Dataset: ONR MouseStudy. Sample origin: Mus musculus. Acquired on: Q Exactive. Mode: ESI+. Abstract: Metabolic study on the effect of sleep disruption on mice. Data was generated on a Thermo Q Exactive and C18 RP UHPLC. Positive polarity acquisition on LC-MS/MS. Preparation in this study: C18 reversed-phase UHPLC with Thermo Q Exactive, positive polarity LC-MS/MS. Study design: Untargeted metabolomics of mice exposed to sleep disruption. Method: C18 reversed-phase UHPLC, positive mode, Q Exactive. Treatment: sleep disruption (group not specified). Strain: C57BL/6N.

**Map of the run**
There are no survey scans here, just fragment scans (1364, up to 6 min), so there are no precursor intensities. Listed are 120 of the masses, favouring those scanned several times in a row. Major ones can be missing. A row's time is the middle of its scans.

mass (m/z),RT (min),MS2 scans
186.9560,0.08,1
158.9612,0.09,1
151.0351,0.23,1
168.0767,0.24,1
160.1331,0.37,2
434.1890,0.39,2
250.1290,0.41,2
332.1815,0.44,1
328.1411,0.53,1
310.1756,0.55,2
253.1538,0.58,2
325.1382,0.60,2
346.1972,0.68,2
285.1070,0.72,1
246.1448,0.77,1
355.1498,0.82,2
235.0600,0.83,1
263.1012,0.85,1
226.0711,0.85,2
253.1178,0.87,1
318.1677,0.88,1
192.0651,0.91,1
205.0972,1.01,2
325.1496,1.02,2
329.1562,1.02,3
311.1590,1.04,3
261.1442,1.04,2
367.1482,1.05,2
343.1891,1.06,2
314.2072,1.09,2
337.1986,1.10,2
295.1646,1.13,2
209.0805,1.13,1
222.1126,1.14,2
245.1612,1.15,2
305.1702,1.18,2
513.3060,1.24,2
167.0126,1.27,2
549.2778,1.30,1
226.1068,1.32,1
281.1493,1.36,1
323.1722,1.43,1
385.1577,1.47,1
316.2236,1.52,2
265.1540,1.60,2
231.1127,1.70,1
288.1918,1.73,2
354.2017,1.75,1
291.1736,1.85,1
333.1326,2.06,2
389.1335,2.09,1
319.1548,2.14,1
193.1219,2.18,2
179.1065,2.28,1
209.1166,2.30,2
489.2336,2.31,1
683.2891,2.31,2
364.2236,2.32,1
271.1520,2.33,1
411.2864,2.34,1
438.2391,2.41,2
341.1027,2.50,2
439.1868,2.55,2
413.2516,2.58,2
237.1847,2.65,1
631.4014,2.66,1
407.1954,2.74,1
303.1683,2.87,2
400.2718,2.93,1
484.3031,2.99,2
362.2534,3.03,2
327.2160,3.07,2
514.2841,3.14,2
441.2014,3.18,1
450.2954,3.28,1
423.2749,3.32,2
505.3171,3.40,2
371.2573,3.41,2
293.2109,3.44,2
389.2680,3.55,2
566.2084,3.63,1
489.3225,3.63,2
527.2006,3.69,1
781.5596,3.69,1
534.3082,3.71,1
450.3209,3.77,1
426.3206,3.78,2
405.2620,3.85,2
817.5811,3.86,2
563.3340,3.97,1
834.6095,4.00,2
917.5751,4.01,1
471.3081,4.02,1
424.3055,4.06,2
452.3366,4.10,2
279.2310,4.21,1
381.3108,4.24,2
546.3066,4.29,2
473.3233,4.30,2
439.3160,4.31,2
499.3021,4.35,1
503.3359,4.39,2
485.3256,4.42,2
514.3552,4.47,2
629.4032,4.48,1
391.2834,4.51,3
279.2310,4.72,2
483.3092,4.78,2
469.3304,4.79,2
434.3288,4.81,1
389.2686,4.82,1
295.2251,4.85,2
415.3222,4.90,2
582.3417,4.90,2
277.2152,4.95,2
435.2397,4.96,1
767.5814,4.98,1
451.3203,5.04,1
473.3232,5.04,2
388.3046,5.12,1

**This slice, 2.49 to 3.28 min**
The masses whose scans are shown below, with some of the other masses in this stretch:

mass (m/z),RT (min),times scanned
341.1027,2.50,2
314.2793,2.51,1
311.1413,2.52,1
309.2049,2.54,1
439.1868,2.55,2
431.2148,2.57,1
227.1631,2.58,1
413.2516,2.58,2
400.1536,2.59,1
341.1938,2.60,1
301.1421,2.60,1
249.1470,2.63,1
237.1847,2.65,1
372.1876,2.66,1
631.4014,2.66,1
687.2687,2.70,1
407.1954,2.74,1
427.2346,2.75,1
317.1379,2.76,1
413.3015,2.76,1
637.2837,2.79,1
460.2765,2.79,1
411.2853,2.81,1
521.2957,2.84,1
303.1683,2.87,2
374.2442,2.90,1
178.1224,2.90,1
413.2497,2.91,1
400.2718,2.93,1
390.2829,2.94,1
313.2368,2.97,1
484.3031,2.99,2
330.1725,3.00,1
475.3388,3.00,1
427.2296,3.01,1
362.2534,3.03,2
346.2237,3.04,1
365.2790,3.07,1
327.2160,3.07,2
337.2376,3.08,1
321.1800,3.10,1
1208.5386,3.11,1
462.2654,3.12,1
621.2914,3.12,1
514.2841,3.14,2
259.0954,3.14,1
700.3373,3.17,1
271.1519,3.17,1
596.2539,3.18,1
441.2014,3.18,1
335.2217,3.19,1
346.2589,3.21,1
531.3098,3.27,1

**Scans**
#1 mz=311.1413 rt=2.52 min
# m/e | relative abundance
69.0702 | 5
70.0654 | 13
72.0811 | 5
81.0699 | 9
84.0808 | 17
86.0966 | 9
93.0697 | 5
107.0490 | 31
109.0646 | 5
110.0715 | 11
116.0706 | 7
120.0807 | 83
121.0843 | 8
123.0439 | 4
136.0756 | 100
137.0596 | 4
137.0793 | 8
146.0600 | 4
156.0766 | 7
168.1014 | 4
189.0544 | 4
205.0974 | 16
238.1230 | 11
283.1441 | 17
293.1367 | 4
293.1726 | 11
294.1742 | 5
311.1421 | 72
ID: By mass alone: 120.0807 C8H10N+, 116.0706 C5H10NO2+, 86.0966 C5H12N+, 84.0808 C5H10N+, 81.0699 C6H9+, 70.0654 C4H8N+, 69.0702 C5H9+. Possible markers: 120.0807 (phenylalanine immonium), 84.0808 (lysine or pipecolate immonium).

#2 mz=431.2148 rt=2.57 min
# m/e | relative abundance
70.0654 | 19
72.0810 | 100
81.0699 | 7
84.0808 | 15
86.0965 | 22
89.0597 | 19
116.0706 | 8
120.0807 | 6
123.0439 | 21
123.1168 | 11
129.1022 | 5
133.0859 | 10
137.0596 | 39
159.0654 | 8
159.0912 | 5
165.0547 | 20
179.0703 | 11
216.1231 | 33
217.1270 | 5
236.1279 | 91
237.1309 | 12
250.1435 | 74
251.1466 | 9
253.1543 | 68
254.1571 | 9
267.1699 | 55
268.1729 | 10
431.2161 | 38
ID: Likely formula C23H30N2O6 ([M+H]+, ion C23H31N2O6+). Likely class: Phenols.
Annotated peaks: m/z 431.2161 precursor | m/z 267.1699 C14H23N2O3+ | m/z 253.1543 C13H21N2O3+ | m/z 250.1435 C14H20NO3+ | m/z 236.1279 C13H18NO3+ | m/z 216.1231 C10H18NO4+ | m/z 179.0703 C10H11O3+ | m/z 165.0547 C9H9O3+ | m/z 159.0912 C10H11N2+ | m/z 159.0654 C7H11O4+ | m/z 137.0596 C8H9O2+ | m/z 129.1022 C6H13N2O+ | m/z 123.1168 C9H15+ | m/z 123.0439 C7H7O2+ | m/z 120.0807 C8H10N+ | m/z 116.0706 C5H10NO2+ | m/z 86.0965 C5H12N+ | m/z 84.0808 C5H10N+ | m/z 81.0699 C6H9+ | m/z 72.0810 C4H10N+ | m/z 70.0654 C4H8N+
Possible structures for C23H30N2O6 [M+H]+ (probability): COc1cc(CCC(=O)NCCCCNC(=O)CCc2ccc(O)c(O)c2)ccc1O (in silico), p=20% | COc1ccc(CCC(=O)NCCCCNC(=O)CCc2ccc(O)c(O)c2)cc1O (in silico), p=3% | none of these, p=77%

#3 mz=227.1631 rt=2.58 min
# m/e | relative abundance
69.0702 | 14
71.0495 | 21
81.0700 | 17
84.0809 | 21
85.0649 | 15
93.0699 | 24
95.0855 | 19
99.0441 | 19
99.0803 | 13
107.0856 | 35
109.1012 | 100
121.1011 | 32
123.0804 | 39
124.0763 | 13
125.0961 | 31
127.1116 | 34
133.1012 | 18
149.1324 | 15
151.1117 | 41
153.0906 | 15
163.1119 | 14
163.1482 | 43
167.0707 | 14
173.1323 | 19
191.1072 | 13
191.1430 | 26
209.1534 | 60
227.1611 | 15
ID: Neutral losses: H2O to 209.1534, 2 H2O to 191.1430, 3 H2O to 173.1323, CH2O2 + H2O to 163.1482. By mass alone: 163.1482 C12H19+, 149.1324 C11H17+, 109.1012 C8H13+, 107.0856 C8H11+, 95.0855 C7H11+, 93.0699 C7H9+, 81.0700 C6H9+, 71.0495 C4H7O+, 69.0702 C5H9+.

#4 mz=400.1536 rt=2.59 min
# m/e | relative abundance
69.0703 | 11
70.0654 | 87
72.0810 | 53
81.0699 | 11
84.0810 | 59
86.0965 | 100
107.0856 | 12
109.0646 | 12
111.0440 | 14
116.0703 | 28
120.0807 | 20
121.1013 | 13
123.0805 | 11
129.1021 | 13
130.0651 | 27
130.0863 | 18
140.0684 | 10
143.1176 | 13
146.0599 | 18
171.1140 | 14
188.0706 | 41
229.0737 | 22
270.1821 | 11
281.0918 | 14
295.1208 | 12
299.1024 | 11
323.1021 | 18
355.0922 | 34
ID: By mass alone: 130.0651 C9H8N+, 120.0807 C8H10N+, 116.0703 C5H10NO2+, 107.0856 C8H11+, 86.0965 C5H12N+, 84.0810 C5H10N+, 81.0699 C6H9+, 72.0810 C4H10N+, 70.0654 C4H8N+, 69.0703 C5H9+. Possible markers: 130.0651 (indole methylene), 120.0807 (phenylalanine immonium), 86.0965 (leucine or isoleucine immonium). Formula candidates: C17H26N3O6S+, score 0.16.

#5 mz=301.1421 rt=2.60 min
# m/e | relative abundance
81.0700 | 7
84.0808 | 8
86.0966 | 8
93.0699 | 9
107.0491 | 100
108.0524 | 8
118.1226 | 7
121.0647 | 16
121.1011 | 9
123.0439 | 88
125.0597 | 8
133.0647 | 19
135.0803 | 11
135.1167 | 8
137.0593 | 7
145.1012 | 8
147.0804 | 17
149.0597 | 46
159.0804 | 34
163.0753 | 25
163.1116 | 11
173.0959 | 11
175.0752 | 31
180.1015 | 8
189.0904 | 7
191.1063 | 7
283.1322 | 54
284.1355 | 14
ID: The ion is C18H21O4+.
Annotated peaks: m/z 283.1322 C18H19O3+ | m/z 191.1063 C12H15O2+ | m/z 189.0904 C12H13O2+ | m/z 175.0752 C11H11O2+ | m/z 173.0959 C12H13O+ | m/z 163.1116 C11H15O+ | m/z 163.0753 C10H11O2+ | m/z 159.0804 C11H11O+ | m/z 149.0597 C9H9O2+ | m/z 147.0804 C10H11O+ | m/z 145.1012 C11H13+ | m/z 137.0593 C8H9O2+ | m/z 135.1167 C10H15+ | m/z 135.0803 C9H11O+ | m/z 133.0647 C9H9O+ | m/z 125.0597 C7H9O2+ | m/z 123.0439 C7H7O2+ | m/z 121.0647 C8H9O+ | m/z 107.0491 C7H7O+ | m/z 93.0699 C7H9+ | m/z 81.0700 C6H9+

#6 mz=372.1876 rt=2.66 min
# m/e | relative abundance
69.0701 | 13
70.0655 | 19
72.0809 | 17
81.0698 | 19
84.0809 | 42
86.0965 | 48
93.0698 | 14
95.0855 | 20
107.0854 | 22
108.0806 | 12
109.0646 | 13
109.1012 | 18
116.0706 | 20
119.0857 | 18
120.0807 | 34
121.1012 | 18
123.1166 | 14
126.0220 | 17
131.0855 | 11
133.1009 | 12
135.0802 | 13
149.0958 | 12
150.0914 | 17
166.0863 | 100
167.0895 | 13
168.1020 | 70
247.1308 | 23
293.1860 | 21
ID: Tentative composition C18H27N3NaO4+. Another ion of the same compound would help confirm this.
Annotated peaks: m/z 293.1860 C16H25N2O3+ | m/z 247.1308 C13H20NaO3+ | m/z 168.1020 C9H14NO2+ | m/z 166.0863 C9H12NO2+ | m/z 150.0914 C9H12NO+ | m/z 149.0958 C10H13O+ | m/z 135.0802 C9H11O+ | m/z 131.0855 C10H11+ | m/z 123.1166 C9H15+ | m/z 120.0807 C8H10N+ | m/z 119.0857 C9H11+ | m/z 116.0706 C5H10NO2+ | m/z 109.1012 C8H13+ | m/z 109.0646 C7H9O+ | m/z 108.0806 C7H10N+ | m/z 107.0854 C8H11+ | m/z 95.0855 C7H11+ | m/z 93.0698 C7H9+ | m/z 86.0965 C5H12N+ | m/z 84.0809 C5H10N+ | m/z 81.0698 C6H9+ | m/z 72.0809 C4H10N+ | m/z 70.0655 C4H8N+ | m/z 69.0701 C5H9+

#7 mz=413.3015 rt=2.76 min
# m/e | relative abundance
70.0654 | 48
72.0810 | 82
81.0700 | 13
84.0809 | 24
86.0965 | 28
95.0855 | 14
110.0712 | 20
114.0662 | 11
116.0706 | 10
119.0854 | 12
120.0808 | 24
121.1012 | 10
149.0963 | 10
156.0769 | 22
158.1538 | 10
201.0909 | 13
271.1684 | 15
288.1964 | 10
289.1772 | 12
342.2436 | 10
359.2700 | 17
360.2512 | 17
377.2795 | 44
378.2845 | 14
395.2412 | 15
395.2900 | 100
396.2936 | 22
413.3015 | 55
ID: Likely formula C22H40N2O5 ([M+H]+, ion C22H41N2O5+).
Annotated peaks: m/z 413.3015 precursor | m/z 395.2900 C22H39N2O4+ | m/z 377.2795 C22H37N2O3+ | m/z 360.2512 C22H34NO3+ | m/z 359.2700 C22H35N2O2+ | m/z 342.2436 C22H32NO2+ | m/z 289.1772 C13H25N2O5+ | m/z 201.0909 C13H13O2+ | m/z 158.1538 C9H20NO+ | m/z 149.0963 C10H13O+ | m/z 120.0808 C8H10N+ | m/z 119.0854 C9H11+ | m/z 116.0706 C5H10NO2+ | m/z 95.0855 C7H11+ | m/z 86.0965 C5H12N+ | m/z 84.0809 C5H10N+ | m/z 81.0700 C6H9+ | m/z 72.0810 C4H10N+ | m/z 70.0654 C4H8N+

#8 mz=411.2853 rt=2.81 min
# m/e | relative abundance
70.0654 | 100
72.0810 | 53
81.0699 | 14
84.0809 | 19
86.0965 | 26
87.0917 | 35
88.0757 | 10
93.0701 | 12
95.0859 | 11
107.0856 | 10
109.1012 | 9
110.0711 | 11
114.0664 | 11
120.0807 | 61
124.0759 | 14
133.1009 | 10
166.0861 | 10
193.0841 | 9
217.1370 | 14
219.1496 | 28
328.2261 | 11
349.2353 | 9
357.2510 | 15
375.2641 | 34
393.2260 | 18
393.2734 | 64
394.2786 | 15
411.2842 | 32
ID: Likely formula C22H38N2O5 ([M+H]+, ion C22H39N2O5+).
Annotated peaks: m/z 411.2842 precursor | m/z 393.2734 C22H37N2O4+ | m/z 375.2641 C22H35N2O3+ | m/z 349.2353 C21H33O4+ | m/z 328.2261 C21H30NO2+ | m/z 219.1496 C13H19N2O+ | m/z 166.0861 C9H12NO2+ | m/z 124.0759 C7H10NO+ | m/z 120.0807 C8H10N+ | m/z 109.1012 C8H13+ | m/z 107.0856 C8H11+ | m/z 95.0859 C7H11+ | m/z 93.0701 C7H9+ | m/z 88.0757 C4H10NO+ | m/z 87.0917 C4H11N2+ | m/z 86.0965 C5H12N+ | m/z 84.0809 C5H10N+ | m/z 81.0699 C6H9+ | m/z 72.0810 C4H10N+ | m/z 70.0654 C4H8N+

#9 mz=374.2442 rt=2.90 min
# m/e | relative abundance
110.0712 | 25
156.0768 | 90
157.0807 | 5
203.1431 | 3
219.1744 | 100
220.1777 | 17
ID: Likely formula C21H31N3O3 ([M+H]+, ion C21H32N3O3+). Likely class: Carboxylic acids and derivatives.
Annotated peaks: m/z 219.1744 C15H23O+ | m/z 156.0768 C6H10N3O2+ | m/z 110.0712 C5H8N3+
Possible structures for C21H31N3O3 [M+H]+ (probability): CC(C)(C)c1cc(CNC(Cc2cnc[nH]2)C(=O)O)cc(C(C)(C)C)c1O (in silico), p=20% | none of these, p=80%

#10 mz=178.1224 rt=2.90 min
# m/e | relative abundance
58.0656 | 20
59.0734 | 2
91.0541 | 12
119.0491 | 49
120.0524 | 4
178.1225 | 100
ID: The ion is C11H16NO+.
Annotated peaks: m/z 178.1225 precursor | m/z 119.0491 C8H7O+ | m/z 91.0541 C7H7+ | m/z 58.0656 C3H8N+
Possible structures for C11H16NO [M]+ (probability): (3-formylphenyl)methyl-trimethylazanium, C[N+](C)(C)Cc1cccc(C=O)c1, p=34% | (2-formylphenyl)methyl-trimethylazanium, C[N+](C)(C)Cc1ccccc1C=O, p=27% | trimethyl(phenacyl)azanium, C[N+](C)(C)CC(=O)c1ccccc1, p=16% | (4-formylphenyl)methyl-trimethylazanium, C[N+](C)(C)Cc1ccc(C=O)cc1, p=4% | none of these, p=19%

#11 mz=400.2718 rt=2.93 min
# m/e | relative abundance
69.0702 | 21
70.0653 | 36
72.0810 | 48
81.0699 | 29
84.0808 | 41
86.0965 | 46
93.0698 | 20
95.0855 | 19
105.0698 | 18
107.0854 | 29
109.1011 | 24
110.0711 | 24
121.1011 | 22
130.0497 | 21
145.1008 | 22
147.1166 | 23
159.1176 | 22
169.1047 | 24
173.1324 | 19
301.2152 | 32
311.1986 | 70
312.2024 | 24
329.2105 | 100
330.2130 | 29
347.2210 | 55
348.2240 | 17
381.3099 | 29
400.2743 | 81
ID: The ion is C21H38NO6+.
Annotated peaks: m/z 347.2210 C21H31O4+ | m/z 329.2105 C21H29O3+ | m/z 311.1986 C21H27O2+ | m/z 301.2152 C20H29O2+ | m/z 173.1324 C13H17+ | m/z 159.1176 C12H15+ | m/z 147.1166 C11H15+ | m/z 145.1008 C11H13+ | m/z 109.1011 C8H13+ | m/z 107.0854 C8H11+ | m/z 105.0698 C8H9+ | m/z 95.0855 C7H11+ | m/z 93.0698 C7H9+ | m/z 81.0699 C6H9+ | m/z 69.0702 C5H9+

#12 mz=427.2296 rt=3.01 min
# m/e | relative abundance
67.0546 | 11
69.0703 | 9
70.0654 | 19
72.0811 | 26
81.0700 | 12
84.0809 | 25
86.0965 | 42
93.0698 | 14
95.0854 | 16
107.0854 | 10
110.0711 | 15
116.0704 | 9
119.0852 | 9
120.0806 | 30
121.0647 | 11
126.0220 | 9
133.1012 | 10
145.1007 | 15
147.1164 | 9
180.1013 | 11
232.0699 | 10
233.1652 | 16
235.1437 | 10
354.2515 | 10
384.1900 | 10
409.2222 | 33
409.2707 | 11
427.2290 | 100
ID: Formula C24H28F2N4O ([M+H]+), rings plus double bonds: 12. No structure assigned.
Annotated peaks: m/z 427.2290 precursor | m/z 409.2222 C24H27F2N4+ | m/z 384.1900 C22H24F2N3O+ | m/z 233.1652 C14H21N2O+ | m/z 232.0699 C14H10F2O+• | m/z 180.1013 C8H12N4O+• | m/z 147.1164 C11H15+ | m/z 145.1007 C11H13+ | m/z 121.0647 C8H9O+ | m/z 120.0806 C8H10N+ | m/z 119.0852 C9H11+ | m/z 110.0711 C5H8N3+ | m/z 107.0854 C8H11+ | m/z 95.0854 C7H11+ | m/z 93.0698 C7H9+ | m/z 86.0965 C5H12N+ | m/z 84.0809 C5H10N+ | m/z 81.0700 C6H9+ | m/z 72.0811 C4H10N+ | m/z 70.0654 C4H8N+ | m/z 69.0703 C5H9+ | m/z 67.0546 C5H7+

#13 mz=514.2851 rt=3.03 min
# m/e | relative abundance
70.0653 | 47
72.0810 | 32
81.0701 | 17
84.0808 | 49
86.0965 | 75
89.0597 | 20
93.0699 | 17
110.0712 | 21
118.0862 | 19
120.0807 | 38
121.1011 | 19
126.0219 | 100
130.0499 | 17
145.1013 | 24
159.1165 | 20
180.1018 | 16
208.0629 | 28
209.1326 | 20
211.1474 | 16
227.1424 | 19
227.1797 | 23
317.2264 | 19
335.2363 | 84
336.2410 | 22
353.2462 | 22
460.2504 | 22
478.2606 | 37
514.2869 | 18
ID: The ion is C26H44NO7S+. Likely class: Steroids and steroid derivatives.
Annotated peaks: m/z 514.2869 precursor | m/z 478.2606 C26H40NO5S+ | m/z 460.2504 C26H38NO4S+ | m/z 353.2462 C24H33O2+ | m/z 335.2363 C24H31O+ | m/z 317.2264 C24H29+ | m/z 227.1797 C17H23+ | m/z 227.1424 C16H19O+ | m/z 211.1474 C16H19+ | m/z 209.1326 C16H17+ | m/z 208.0629 C7H14NO4S+ | m/z 180.1018 C10H14NO2+ | m/z 159.1165 C12H15+ | m/z 145.1013 C11H13+ | m/z 130.0499 C5H8NO3+ | m/z 126.0219 C2H8NO3S+ | m/z 120.0807 C8H10N+ | m/z 118.0862 C5H12NO2+ | m/z 93.0699 C7H9+ | m/z 86.0965 C5H12N+ | m/z 84.0808 C5H10N+ | m/z 81.0701 C6H9+ | m/z 72.0810 C4H10N+ | m/z 70.0653 C4H8N+
Possible structures for C26H43NO7S [M+H]+ (probability): 7-oxo-taurodeoxycholate, CC(CCC(=O)NCCS(=O)(=O)O)C1CCC2C3C(=O)CC4CC(O)CCC4(C)C3CC(O)C12C, p=20% | none of these, p=80%

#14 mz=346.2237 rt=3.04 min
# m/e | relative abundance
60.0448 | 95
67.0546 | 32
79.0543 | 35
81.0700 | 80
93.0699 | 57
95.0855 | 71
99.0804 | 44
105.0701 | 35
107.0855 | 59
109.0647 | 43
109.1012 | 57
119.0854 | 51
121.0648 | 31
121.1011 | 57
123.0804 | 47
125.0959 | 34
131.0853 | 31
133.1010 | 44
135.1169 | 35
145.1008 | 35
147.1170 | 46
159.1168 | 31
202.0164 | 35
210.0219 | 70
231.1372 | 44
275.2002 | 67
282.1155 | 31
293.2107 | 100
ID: By mass alone: 159.1168 C12H15+, 147.1170 C11H15+, 145.1008 C11H13+, 135.1169 C10H15+, 131.0853 C10H11+, 119.0854 C9H11+, 109.1012 C8H13+, 107.0855 C8H11+, 105.0701 C8H9+, 95.0855 C7H11+, 93.0699 C7H9+, 81.0700 C6H9+, 79.0543 C6H7+, 67.0546 C5H7+, 60.0448 C2H6NO+.

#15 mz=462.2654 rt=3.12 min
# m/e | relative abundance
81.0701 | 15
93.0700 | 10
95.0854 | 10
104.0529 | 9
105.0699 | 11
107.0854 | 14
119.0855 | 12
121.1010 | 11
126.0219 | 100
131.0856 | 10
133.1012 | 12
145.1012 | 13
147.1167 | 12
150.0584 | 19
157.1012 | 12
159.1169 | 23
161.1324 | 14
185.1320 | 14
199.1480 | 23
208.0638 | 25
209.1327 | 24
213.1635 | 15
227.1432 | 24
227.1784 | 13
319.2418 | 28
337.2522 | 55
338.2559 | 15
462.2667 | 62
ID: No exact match. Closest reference: Taurocholic acid, CC(CCC(=O)NCCS(=O)(=O)O)C1CCC2C3C(O)CC4CC(O)CCC4(C)C3CC(O)C12C ([M+H-2H2O]+ 480.2778), shifted by -18.0106 (-H2O). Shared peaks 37, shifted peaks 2. Ion formula C26H40NO4S+. The link is tentative.
Annotated peaks: m/z 462.2667 precursor | m/z 337.2522 C24H33O+ | m/z 319.2418 C24H31+ | m/z 227.1784 C17H23+ | m/z 213.1635 C16H21+ | m/z 209.1327 C16H17+ | m/z 208.0638 C7H14NO4S+ | m/z 199.1480 C15H19+ | m/z 185.1320 C14H17+ | m/z 161.1324 C12H17+ | m/z 159.1169 C12H15+ | m/z 157.1012 C12H13+ | m/z 147.1167 C11H15+ | m/z 145.1012 C11H13+ | m/z 131.0856 C10H11+ | m/z 126.0219 C2H8NO3S+ | m/z 119.0855 C9H11+ | m/z 107.0854 C8H11+ | m/z 105.0699 C8H9+ | m/z 95.0854 C7H11+ | m/z 93.0700 C7H9+ | m/z 81.0701 C6H9+

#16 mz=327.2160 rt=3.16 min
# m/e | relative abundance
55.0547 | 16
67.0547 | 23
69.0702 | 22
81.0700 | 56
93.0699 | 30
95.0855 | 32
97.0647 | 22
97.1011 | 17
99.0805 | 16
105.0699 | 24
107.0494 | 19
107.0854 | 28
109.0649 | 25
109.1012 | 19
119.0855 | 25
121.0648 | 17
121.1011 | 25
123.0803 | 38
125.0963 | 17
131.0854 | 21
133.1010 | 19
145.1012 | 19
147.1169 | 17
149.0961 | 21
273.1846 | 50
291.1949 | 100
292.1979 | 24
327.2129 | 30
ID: Neutral losses: 2 H2O to 291.1949, 3 H2O to 273.1846. By mass alone: 147.1169 C11H15+, 145.1012 C11H13+, 131.0854 C10H11+, 125.0963 C8H13O+, 119.0855 C9H11+, 109.1012 C8H13+, 107.0854 C8H11+, 107.0494 C7H7O+, 105.0699 C8H9+, 97.1011 C7H13+, 95.0855 C7H11+, 93.0699 C7H9+, 81.0700 C6H9+, 69.0702 C5H9+, 67.0547 C5H7+, 55.0547 C4H7+.

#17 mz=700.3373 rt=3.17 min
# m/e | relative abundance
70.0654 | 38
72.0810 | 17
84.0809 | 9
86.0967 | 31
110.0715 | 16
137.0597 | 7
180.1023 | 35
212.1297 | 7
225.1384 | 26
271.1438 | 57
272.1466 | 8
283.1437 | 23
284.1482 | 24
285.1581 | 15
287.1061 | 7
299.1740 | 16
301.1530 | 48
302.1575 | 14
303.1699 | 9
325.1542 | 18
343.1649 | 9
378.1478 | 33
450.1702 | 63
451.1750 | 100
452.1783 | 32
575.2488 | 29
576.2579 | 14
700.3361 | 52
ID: By mass alone: 86.0967 C5H12N+, 84.0809 C5H10N+, 72.0810 C4H10N+, 70.0654 C4H8N+. Possible markers: 86.0967 (leucine or isoleucine immonium), 70.0654 (proline immonium).

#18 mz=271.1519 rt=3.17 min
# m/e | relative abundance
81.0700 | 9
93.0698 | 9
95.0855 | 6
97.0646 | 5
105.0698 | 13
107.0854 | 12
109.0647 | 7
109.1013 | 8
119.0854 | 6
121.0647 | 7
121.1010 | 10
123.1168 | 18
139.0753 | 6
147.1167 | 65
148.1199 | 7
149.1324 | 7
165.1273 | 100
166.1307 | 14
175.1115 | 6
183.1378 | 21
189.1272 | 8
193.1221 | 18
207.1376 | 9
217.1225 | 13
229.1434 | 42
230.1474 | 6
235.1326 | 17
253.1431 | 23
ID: Likely formula C14H22O5 ([M+H]+, ion C14H23O5+).
Annotated peaks: m/z 253.1431 C14H21O4+ | m/z 235.1326 C14H19O3+ | m/z 229.1434 C12H21O4+ | m/z 217.1225 C14H17O2+ | m/z 207.1376 C13H19O2+ | m/z 193.1221 C12H17O2+ | m/z 189.1272 C13H17O+ | m/z 183.1378 C11H19O2+ | m/z 175.1115 C12H15O+ | m/z 165.1273 C11H17O+ | m/z 149.1324 C11H17+ | m/z 147.1167 C11H15+ | m/z 139.0753 C8H11O2+ | m/z 123.1168 C9H15+ | m/z 121.0647 C8H9O+ | m/z 119.0854 C9H11+ | m/z 109.1013 C8H13+ | m/z 109.0647 C7H9O+ | m/z 107.0854 C8H11+ | m/z 105.0698 C8H9+ | m/z 97.0646 C6H9O+ | m/z 95.0855 C7H11+ | m/z 93.0698 C7H9+ | m/z 81.0700 C6H9+

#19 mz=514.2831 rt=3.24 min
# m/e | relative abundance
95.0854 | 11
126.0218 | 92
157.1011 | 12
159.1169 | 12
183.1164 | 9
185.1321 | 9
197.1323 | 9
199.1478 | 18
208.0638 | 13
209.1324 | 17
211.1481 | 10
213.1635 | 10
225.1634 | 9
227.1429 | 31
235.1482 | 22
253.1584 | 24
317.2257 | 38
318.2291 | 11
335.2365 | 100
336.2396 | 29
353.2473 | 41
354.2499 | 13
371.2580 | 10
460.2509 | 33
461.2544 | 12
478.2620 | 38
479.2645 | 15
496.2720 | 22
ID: Tentatively 7-oxo-taurodeoxycholate, CC(CCC(=O)NCCS(=O)(=O)O)C1CCC2C3C(=O)CC4CC(O)CCC4(C)C3CC(O)C12C (C26H43NO7S, [M+H]+). Likely class: Steroids and steroid derivatives.
Annotated peaks: m/z 496.2720 C26H42NO6S+ | m/z 478.2620 C26H40NO5S+ | m/z 460.2509 C26H38NO4S+ | m/z 371.2580 C24H35O3+ | m/z 353.2473 C24H33O2+ | m/z 335.2365 C24H31O+ | m/z 317.2257 C24H29+ | m/z 253.1584 C18H21O+ | m/z 235.1482 C18H19+ | m/z 227.1429 C16H19O+ | m/z 225.1634 C17H21+ | m/z 213.1635 C16H21+ | m/z 211.1481 C16H19+ | m/z 209.1324 C16H17+ | m/z 208.0638 C7H14NO4S+ | m/z 199.1478 C15H19+ | m/z 197.1323 C15H17+ | m/z 185.1321 C14H17+ | m/z 183.1164 C14H15+ | m/z 159.1169 C12H15+ | m/z 157.1011 C12H13+ | m/z 126.0218 C2H8NO3S+ | m/z 95.0854 C7H11+
Possible structures for C26H43NO7S [M+H]+ (probability): 7-oxo-taurodeoxycholate, CC(CCC(=O)NCCS(=O)(=O)O)C1CCC2C3C(=O)CC4CC(O)CCC4(C)C3CC(O)C12C, p=54% | none of these, p=46%

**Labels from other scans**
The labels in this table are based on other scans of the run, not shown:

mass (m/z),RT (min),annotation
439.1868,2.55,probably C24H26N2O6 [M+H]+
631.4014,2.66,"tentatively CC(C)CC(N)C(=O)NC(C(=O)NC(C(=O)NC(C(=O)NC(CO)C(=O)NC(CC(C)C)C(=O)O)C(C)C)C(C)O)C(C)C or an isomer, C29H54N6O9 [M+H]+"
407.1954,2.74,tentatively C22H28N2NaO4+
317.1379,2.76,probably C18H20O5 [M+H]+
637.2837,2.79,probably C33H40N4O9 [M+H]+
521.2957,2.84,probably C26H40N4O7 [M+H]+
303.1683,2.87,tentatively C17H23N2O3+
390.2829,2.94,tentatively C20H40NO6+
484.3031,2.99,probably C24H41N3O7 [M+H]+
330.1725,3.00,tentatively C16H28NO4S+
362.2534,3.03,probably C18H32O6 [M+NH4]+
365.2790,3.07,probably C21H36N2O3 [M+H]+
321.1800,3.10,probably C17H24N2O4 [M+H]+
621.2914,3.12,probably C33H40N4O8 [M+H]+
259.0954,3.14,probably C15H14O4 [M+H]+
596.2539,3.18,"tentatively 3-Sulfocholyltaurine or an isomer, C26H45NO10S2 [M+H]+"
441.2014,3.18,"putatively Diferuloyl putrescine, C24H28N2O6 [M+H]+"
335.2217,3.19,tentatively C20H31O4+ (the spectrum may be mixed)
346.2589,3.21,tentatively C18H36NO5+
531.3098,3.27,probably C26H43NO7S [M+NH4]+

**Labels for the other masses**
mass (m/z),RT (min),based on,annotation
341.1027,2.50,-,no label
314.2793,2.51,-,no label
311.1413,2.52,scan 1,no label
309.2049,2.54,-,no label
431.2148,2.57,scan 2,probably C23H30N2O6 [M+H]+
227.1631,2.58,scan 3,no label
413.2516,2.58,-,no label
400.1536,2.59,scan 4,no label
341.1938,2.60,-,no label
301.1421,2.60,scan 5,C18H21O4+
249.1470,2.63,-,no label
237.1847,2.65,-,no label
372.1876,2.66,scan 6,tentatively C18H27N3NaO4+
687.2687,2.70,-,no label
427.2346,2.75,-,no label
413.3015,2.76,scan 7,probably C22H40N2O5 [M+H]+
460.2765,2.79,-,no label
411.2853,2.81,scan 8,probably C22H38N2O5 [M+H]+
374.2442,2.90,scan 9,probably C21H31N3O3 [M+H]+
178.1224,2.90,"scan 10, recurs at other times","C11H16NO+ (perhaps background, or a peak's tail)"
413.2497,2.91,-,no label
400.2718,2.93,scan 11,C21H38NO6+
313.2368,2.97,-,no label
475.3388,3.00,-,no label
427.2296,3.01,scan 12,probably C24H28F2N4O [M+H]+
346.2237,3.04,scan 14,no label
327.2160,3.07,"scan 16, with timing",probably [M+H-H2O]+ of the molecule that gives 362.2534 (C18H32O6)
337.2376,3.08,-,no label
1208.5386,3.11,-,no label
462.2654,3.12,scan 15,C26H40NO4S+
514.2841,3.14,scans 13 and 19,"tentatively 7-oxo-taurodeoxycholate, C26H43NO7S [M+H]+"
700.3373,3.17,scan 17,no label
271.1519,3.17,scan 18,probably C14H22O5 [M+H]+

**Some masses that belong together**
- At 3.03 min, 2 masses probably come from one molecule, C18H32O6: 362.2534 [M+NH4]+ and 327.2160 [M+H-H2O]+.